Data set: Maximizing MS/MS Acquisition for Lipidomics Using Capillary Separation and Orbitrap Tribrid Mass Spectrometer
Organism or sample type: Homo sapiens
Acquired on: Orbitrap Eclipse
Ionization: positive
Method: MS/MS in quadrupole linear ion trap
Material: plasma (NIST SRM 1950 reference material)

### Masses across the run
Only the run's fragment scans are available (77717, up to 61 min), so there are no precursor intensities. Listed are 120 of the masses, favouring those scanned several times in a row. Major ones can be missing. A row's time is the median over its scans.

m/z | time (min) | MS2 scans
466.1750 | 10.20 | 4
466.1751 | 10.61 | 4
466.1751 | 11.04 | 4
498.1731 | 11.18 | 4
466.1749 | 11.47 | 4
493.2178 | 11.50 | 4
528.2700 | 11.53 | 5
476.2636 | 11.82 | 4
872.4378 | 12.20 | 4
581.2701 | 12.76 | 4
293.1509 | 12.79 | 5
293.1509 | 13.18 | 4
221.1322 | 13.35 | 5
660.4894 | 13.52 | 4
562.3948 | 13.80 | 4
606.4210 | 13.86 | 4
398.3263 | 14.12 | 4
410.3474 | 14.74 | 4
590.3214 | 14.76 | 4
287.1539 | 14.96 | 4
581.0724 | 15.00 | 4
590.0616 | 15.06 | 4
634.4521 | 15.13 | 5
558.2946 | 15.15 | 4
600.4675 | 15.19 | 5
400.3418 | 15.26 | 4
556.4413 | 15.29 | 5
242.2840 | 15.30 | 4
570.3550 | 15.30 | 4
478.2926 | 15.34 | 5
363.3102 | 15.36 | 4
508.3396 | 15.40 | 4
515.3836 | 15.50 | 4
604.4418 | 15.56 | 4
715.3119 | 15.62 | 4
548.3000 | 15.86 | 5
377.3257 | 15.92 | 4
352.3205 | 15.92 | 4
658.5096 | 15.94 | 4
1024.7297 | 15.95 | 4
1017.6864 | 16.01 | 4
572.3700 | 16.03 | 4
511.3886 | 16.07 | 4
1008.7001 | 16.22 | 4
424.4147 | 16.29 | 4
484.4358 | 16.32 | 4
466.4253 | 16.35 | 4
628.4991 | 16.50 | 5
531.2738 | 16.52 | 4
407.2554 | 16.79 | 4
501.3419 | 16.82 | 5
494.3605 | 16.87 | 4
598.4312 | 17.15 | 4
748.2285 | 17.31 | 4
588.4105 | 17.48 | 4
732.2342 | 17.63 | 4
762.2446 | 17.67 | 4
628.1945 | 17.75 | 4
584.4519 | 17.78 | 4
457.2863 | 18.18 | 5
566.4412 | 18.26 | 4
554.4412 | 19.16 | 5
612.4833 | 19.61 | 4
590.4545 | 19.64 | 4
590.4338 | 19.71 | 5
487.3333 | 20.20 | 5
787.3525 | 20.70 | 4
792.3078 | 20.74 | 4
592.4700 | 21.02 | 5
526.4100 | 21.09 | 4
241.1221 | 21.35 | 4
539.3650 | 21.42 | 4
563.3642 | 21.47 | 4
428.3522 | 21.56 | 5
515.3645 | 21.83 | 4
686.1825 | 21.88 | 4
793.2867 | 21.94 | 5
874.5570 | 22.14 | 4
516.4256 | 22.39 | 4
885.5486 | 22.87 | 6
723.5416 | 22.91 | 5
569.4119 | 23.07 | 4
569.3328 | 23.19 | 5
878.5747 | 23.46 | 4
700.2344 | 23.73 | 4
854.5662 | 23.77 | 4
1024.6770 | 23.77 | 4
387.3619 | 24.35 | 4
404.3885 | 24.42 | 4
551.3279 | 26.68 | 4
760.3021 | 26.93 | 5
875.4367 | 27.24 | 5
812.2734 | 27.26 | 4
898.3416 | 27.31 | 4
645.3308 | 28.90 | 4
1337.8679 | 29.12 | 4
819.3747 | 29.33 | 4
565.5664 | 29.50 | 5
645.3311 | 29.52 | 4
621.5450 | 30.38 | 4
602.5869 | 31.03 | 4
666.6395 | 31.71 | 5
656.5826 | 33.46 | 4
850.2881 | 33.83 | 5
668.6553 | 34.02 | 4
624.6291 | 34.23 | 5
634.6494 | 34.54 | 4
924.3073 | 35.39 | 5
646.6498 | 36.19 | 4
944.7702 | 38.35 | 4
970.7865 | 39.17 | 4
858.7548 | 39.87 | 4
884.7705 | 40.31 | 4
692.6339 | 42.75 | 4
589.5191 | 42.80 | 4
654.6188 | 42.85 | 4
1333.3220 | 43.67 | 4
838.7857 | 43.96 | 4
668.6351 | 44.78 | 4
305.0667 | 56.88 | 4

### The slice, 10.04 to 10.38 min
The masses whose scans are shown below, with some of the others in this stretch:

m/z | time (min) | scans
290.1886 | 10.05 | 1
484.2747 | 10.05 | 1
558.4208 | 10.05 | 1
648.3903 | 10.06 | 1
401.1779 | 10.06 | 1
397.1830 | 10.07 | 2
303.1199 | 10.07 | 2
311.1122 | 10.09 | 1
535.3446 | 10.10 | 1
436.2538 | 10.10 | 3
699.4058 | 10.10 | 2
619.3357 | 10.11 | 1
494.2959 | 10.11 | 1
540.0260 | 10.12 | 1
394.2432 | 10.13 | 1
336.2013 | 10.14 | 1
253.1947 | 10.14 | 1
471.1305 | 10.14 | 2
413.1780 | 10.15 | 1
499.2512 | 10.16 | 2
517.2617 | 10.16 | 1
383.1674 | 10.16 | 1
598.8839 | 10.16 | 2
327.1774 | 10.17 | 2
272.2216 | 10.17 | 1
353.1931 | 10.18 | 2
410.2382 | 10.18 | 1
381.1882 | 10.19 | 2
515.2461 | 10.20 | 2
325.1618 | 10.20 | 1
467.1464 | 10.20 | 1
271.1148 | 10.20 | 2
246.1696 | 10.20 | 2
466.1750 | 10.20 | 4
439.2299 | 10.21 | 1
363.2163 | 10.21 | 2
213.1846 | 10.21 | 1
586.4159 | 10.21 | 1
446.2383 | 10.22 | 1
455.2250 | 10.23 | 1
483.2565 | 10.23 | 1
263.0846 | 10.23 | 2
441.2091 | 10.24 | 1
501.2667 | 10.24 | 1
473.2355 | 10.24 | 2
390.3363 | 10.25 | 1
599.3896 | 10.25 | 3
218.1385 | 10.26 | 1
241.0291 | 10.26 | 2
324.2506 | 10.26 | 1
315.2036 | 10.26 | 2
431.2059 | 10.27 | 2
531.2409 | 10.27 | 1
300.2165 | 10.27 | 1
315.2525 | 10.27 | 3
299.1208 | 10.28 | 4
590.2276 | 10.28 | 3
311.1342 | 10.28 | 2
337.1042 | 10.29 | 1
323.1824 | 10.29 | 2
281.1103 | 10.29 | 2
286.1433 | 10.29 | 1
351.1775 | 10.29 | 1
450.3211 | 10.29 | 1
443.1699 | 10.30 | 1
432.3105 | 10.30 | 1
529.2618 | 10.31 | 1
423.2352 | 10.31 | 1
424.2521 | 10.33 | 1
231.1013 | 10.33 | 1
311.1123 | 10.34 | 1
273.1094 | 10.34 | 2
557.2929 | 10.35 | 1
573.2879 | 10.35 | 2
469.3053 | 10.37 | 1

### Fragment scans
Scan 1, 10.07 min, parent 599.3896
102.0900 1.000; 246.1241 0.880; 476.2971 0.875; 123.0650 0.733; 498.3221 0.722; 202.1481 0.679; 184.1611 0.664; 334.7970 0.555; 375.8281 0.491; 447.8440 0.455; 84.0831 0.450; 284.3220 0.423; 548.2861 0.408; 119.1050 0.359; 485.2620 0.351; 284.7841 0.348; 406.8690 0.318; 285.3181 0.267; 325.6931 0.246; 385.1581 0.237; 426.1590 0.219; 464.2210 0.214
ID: Unknown.

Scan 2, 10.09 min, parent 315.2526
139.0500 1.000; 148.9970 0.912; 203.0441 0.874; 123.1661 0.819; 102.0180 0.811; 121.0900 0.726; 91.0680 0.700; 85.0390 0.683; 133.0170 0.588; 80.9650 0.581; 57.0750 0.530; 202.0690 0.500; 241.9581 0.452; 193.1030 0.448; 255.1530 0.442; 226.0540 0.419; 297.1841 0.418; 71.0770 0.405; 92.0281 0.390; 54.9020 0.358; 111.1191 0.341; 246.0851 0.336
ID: No confident match or formula.

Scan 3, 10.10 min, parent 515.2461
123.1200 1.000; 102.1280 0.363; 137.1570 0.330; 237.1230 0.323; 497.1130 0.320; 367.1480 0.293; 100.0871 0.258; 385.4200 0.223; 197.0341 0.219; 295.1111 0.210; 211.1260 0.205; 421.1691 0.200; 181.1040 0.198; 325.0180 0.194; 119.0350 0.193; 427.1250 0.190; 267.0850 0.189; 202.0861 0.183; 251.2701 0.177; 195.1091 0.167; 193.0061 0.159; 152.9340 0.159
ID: Unassigned.

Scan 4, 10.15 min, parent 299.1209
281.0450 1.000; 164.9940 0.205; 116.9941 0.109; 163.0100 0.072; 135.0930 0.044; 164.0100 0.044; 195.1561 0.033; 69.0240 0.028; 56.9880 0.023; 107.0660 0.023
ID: Composition C17H19N2OS+; not identified further. This scan alone may not settle the call. Much of the strong signal is not assigned to this ion.

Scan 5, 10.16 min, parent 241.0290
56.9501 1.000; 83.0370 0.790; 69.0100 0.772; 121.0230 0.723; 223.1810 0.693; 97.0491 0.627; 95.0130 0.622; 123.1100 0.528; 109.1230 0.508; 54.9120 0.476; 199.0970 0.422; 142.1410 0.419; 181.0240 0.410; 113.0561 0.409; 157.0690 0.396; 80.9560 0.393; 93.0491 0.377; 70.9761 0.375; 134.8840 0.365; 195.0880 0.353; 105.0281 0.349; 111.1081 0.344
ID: Unassigned.

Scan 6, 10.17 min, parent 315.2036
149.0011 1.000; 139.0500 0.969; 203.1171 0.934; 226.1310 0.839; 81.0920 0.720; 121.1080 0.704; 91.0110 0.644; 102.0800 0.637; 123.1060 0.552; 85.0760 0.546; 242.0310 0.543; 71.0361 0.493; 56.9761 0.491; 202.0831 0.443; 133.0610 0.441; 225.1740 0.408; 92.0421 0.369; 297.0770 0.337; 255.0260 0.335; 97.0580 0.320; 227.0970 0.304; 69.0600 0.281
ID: Unknown.

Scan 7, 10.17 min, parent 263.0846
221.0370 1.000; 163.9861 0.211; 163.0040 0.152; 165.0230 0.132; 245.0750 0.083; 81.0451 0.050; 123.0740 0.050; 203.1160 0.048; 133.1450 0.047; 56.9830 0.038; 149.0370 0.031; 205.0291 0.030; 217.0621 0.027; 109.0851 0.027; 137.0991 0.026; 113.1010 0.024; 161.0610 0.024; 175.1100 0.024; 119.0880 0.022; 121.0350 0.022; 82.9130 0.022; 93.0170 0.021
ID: Ion formula probably C13H15N2O2S+. (p = 0.57)

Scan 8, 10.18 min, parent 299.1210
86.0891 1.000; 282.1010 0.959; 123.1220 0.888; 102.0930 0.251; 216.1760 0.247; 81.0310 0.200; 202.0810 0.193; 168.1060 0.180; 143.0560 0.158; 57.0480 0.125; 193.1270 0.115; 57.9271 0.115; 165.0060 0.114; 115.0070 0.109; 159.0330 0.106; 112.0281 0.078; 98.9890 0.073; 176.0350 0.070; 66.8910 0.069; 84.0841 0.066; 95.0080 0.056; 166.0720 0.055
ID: Composition C17H19N2OS+; not identified further. This scan alone may not settle the call. Much of the strong signal is not assigned to this ion.

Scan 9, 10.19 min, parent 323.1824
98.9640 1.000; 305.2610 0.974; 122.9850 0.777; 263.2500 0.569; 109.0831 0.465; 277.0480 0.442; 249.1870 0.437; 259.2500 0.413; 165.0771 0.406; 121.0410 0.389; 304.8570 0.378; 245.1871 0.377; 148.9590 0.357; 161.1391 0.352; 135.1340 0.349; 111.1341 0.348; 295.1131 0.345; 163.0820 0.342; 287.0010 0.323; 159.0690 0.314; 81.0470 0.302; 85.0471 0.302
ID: No confident match or formula.

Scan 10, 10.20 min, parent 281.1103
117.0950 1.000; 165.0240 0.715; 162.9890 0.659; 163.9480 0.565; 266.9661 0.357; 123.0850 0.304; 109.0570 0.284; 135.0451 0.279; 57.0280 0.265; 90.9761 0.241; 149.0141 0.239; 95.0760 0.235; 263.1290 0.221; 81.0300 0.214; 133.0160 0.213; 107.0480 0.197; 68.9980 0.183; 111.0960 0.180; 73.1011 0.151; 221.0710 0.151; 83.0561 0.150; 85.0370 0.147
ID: No annotation.

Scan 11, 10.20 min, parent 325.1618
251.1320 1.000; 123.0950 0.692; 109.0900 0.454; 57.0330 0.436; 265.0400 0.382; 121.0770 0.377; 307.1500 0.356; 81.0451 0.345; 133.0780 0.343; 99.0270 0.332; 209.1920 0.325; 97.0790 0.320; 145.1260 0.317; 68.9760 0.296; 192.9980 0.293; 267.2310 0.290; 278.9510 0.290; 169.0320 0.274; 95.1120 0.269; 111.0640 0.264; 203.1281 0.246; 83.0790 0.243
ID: Neutral losses: H2O to 307.1500.

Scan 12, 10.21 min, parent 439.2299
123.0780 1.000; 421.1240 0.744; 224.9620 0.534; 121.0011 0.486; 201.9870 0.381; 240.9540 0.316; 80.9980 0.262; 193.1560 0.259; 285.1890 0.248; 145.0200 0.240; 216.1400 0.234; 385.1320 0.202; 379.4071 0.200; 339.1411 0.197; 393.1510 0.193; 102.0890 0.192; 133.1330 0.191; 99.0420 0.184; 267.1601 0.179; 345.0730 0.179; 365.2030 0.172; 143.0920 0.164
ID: Unknown.

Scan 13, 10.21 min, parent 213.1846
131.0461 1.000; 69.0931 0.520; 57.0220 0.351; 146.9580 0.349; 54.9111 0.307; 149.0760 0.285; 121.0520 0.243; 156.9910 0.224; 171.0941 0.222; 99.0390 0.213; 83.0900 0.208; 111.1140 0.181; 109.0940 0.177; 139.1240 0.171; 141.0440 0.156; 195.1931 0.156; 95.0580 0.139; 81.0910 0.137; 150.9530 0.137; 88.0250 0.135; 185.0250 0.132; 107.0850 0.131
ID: Ion formula probably C13H25O2+. This scan alone may not settle the call. Much of the strong signal is not assigned to this ion.

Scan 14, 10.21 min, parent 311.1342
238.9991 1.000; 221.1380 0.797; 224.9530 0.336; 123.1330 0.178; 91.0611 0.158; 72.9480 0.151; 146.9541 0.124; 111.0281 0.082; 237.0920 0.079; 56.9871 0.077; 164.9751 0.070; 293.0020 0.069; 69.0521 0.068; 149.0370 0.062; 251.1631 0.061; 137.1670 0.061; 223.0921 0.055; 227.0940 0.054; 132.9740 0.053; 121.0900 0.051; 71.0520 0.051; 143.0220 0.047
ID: Reads as siloxane background ion. This scan alone may not settle the call. (p = 0.93)

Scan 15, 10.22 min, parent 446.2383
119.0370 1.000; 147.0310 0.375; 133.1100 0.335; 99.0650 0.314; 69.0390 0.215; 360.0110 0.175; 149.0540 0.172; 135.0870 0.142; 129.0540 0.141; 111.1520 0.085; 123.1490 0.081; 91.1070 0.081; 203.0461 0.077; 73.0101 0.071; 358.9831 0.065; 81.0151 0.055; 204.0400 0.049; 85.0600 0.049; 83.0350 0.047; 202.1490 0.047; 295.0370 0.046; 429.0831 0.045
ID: Ion formula probably C21H36NO9+. This scan alone may not settle the call. (p = 0.71)

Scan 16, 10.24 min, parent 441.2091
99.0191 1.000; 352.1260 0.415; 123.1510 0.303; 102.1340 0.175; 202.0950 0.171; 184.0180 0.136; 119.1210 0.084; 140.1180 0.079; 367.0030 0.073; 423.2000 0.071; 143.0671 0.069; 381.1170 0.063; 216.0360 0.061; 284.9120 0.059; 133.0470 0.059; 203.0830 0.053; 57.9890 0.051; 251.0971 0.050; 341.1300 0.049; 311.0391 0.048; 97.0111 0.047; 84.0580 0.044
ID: No confident match or formula.

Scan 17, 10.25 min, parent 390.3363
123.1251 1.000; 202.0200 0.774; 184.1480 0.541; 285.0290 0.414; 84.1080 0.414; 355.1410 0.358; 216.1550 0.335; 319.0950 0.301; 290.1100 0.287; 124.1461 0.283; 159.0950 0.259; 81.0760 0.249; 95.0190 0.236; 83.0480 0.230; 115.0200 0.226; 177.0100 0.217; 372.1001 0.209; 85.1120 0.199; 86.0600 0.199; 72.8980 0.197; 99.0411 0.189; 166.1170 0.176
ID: No confident match or formula.

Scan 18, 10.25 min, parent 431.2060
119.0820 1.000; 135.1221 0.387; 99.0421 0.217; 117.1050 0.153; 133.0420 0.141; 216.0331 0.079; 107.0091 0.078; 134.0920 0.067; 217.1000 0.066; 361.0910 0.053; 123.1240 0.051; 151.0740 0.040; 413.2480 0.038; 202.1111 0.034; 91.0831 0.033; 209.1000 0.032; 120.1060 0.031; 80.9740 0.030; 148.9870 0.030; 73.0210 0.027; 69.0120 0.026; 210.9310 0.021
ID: Ion formula probably C24H31O7+. Much of the strong signal is not assigned to this ion.

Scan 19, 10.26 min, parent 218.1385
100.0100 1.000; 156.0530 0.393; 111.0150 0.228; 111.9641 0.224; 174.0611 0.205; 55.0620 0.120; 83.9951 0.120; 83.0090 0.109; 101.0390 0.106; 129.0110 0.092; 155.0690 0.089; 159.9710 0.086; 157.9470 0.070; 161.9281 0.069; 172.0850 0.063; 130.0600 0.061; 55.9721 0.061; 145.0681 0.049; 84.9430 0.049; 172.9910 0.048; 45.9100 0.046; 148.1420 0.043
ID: Ion formula probably C10H20NO4+. Much of the strong signal is not assigned to this ion.

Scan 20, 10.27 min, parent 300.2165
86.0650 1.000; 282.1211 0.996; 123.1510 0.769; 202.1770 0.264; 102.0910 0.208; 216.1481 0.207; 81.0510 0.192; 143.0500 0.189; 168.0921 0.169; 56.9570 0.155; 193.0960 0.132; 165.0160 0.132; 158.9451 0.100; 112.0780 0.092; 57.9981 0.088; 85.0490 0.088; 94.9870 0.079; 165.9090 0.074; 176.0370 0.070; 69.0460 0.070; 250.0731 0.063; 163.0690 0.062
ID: Ion formula probably C16H30NO4+. This scan alone may not settle the call. Much of the strong signal is not assigned to this ion.

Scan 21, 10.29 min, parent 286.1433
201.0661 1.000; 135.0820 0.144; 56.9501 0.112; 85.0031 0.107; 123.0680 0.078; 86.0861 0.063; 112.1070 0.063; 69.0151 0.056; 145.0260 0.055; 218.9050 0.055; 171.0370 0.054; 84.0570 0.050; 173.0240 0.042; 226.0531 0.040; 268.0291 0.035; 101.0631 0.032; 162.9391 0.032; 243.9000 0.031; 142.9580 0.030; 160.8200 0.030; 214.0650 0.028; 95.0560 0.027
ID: Ion formula probably C17H20NO3+. This scan alone may not settle the call. Much of the strong signal is not assigned to this ion.

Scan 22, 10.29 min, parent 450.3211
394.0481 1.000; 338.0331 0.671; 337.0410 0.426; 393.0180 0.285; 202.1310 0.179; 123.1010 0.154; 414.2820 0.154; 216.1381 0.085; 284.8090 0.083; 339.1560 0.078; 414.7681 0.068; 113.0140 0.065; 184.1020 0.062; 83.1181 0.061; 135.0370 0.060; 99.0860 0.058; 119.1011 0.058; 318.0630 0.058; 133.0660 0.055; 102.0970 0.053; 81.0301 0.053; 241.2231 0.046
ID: Ion formula probably C26H44NO5+.

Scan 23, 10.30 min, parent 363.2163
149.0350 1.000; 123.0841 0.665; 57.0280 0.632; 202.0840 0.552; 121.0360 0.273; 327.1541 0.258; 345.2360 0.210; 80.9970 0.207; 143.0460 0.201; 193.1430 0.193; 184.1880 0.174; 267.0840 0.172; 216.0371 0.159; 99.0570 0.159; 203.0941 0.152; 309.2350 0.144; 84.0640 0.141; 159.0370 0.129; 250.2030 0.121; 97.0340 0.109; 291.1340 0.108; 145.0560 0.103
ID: Ion formula probably C21H31O5+. This scan alone may not settle the call. Much of the strong signal is not assigned to this ion.

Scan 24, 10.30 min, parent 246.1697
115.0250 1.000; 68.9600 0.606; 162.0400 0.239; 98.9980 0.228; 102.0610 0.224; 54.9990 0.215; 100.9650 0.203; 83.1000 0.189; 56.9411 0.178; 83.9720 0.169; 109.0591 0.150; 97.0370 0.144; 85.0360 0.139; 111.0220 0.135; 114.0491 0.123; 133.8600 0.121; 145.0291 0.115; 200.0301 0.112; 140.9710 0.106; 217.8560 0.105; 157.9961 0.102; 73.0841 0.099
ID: Ion formula probably C12H24NO4+. This scan alone may not settle the call.

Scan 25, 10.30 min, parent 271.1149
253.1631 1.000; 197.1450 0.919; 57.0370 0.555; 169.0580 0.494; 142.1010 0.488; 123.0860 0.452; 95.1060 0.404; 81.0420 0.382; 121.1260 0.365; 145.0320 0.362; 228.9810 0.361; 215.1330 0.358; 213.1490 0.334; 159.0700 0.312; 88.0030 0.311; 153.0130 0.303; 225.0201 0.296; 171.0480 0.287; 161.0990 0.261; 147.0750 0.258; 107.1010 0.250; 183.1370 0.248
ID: Unassigned.

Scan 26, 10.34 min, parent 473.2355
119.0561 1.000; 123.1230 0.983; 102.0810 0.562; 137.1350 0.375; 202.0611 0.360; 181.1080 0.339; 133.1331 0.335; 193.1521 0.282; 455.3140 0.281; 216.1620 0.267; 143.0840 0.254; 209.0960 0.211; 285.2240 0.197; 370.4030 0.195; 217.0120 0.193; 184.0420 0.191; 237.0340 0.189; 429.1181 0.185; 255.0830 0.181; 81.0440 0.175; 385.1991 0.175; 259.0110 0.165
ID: Unknown.

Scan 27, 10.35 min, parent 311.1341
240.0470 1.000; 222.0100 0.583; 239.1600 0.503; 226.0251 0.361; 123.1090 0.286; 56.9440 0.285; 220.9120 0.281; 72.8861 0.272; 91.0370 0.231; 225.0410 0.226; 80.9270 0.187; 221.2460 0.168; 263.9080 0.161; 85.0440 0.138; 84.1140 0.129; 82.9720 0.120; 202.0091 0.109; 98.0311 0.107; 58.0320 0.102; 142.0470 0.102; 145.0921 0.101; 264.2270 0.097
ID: Reads as siloxane background ion. This scan alone may not settle the call. (p = 0.93)

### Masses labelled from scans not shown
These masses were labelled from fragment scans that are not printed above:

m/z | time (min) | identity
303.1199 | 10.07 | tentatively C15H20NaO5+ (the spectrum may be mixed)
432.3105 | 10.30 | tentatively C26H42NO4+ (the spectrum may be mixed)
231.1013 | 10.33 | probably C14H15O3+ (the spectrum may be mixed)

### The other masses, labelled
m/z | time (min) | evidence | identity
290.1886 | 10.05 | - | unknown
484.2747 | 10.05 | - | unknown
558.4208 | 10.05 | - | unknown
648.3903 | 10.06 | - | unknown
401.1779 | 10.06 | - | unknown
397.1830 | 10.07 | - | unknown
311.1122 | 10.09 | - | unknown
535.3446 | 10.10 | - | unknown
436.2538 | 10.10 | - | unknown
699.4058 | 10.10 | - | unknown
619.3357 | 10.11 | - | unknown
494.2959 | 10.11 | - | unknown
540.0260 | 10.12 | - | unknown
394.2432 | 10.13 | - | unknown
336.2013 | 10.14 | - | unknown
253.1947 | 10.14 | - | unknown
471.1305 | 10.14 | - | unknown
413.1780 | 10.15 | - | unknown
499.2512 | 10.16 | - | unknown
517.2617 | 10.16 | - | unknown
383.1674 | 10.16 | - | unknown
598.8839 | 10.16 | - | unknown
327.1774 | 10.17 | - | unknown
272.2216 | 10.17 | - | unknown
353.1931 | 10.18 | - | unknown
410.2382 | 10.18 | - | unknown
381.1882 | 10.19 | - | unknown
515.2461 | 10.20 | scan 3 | unknown
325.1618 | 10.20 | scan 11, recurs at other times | unknown (perhaps background, or a peak's tail)
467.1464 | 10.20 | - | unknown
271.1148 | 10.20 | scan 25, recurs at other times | unknown (perhaps background, or a peak's tail)
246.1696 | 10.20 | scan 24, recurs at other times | tentatively C12H24NO4+ (perhaps background, or a peak's tail)
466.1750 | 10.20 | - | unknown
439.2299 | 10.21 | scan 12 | unknown
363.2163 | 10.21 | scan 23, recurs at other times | tentatively C21H31O5+ (the spectrum may be mixed) (perhaps background, or a peak's tail)
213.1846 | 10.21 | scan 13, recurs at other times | tentatively C13H25O2+ (the spectrum may be mixed) (perhaps background, or a peak's tail)
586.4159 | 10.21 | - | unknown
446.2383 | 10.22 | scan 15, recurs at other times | tentatively C21H36NO9+ (perhaps background, or a peak's tail)
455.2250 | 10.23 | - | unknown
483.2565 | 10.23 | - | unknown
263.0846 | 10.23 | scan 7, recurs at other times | tentatively C13H15N2O2S+ (perhaps background, or a peak's tail)
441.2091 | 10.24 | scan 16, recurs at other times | unknown (perhaps background, or a peak's tail)
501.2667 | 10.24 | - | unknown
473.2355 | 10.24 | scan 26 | unknown
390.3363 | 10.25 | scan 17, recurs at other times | unknown (perhaps background, or a peak's tail)
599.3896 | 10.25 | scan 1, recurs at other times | unknown (perhaps background, or a peak's tail)
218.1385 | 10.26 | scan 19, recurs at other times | tentatively C10H20NO4+ (the spectrum may be mixed) (perhaps background, or a peak's tail)
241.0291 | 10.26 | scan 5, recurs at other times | unknown (perhaps background, or a peak's tail)
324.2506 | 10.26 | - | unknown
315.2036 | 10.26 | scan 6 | unknown
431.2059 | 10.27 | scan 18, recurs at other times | tentatively C24H31O7+ (the spectrum may be mixed) (perhaps background, or a peak's tail)
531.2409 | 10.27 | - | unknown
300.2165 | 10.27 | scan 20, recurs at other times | tentatively C16H30NO4+ (the spectrum may be mixed) (perhaps background, or a peak's tail)
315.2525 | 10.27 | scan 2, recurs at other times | unknown (perhaps background, or a peak's tail)
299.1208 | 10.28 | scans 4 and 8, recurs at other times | probably C17H19N2OS+ (the spectrum may be mixed) (perhaps background, or a peak's tail)
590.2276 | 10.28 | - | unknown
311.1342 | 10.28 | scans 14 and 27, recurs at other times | probably a siloxane background ion (perhaps background, or a peak's tail)
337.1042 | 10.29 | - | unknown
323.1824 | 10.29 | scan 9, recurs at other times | unknown (perhaps background, or a peak's tail)
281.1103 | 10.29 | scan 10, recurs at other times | unknown (perhaps background, or a peak's tail)
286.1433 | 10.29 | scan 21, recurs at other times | tentatively C17H20NO3+ (the spectrum may be mixed) (perhaps background, or a peak's tail)
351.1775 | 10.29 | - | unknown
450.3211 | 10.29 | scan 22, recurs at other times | tentatively C26H44NO5+ (perhaps background, or a peak's tail)
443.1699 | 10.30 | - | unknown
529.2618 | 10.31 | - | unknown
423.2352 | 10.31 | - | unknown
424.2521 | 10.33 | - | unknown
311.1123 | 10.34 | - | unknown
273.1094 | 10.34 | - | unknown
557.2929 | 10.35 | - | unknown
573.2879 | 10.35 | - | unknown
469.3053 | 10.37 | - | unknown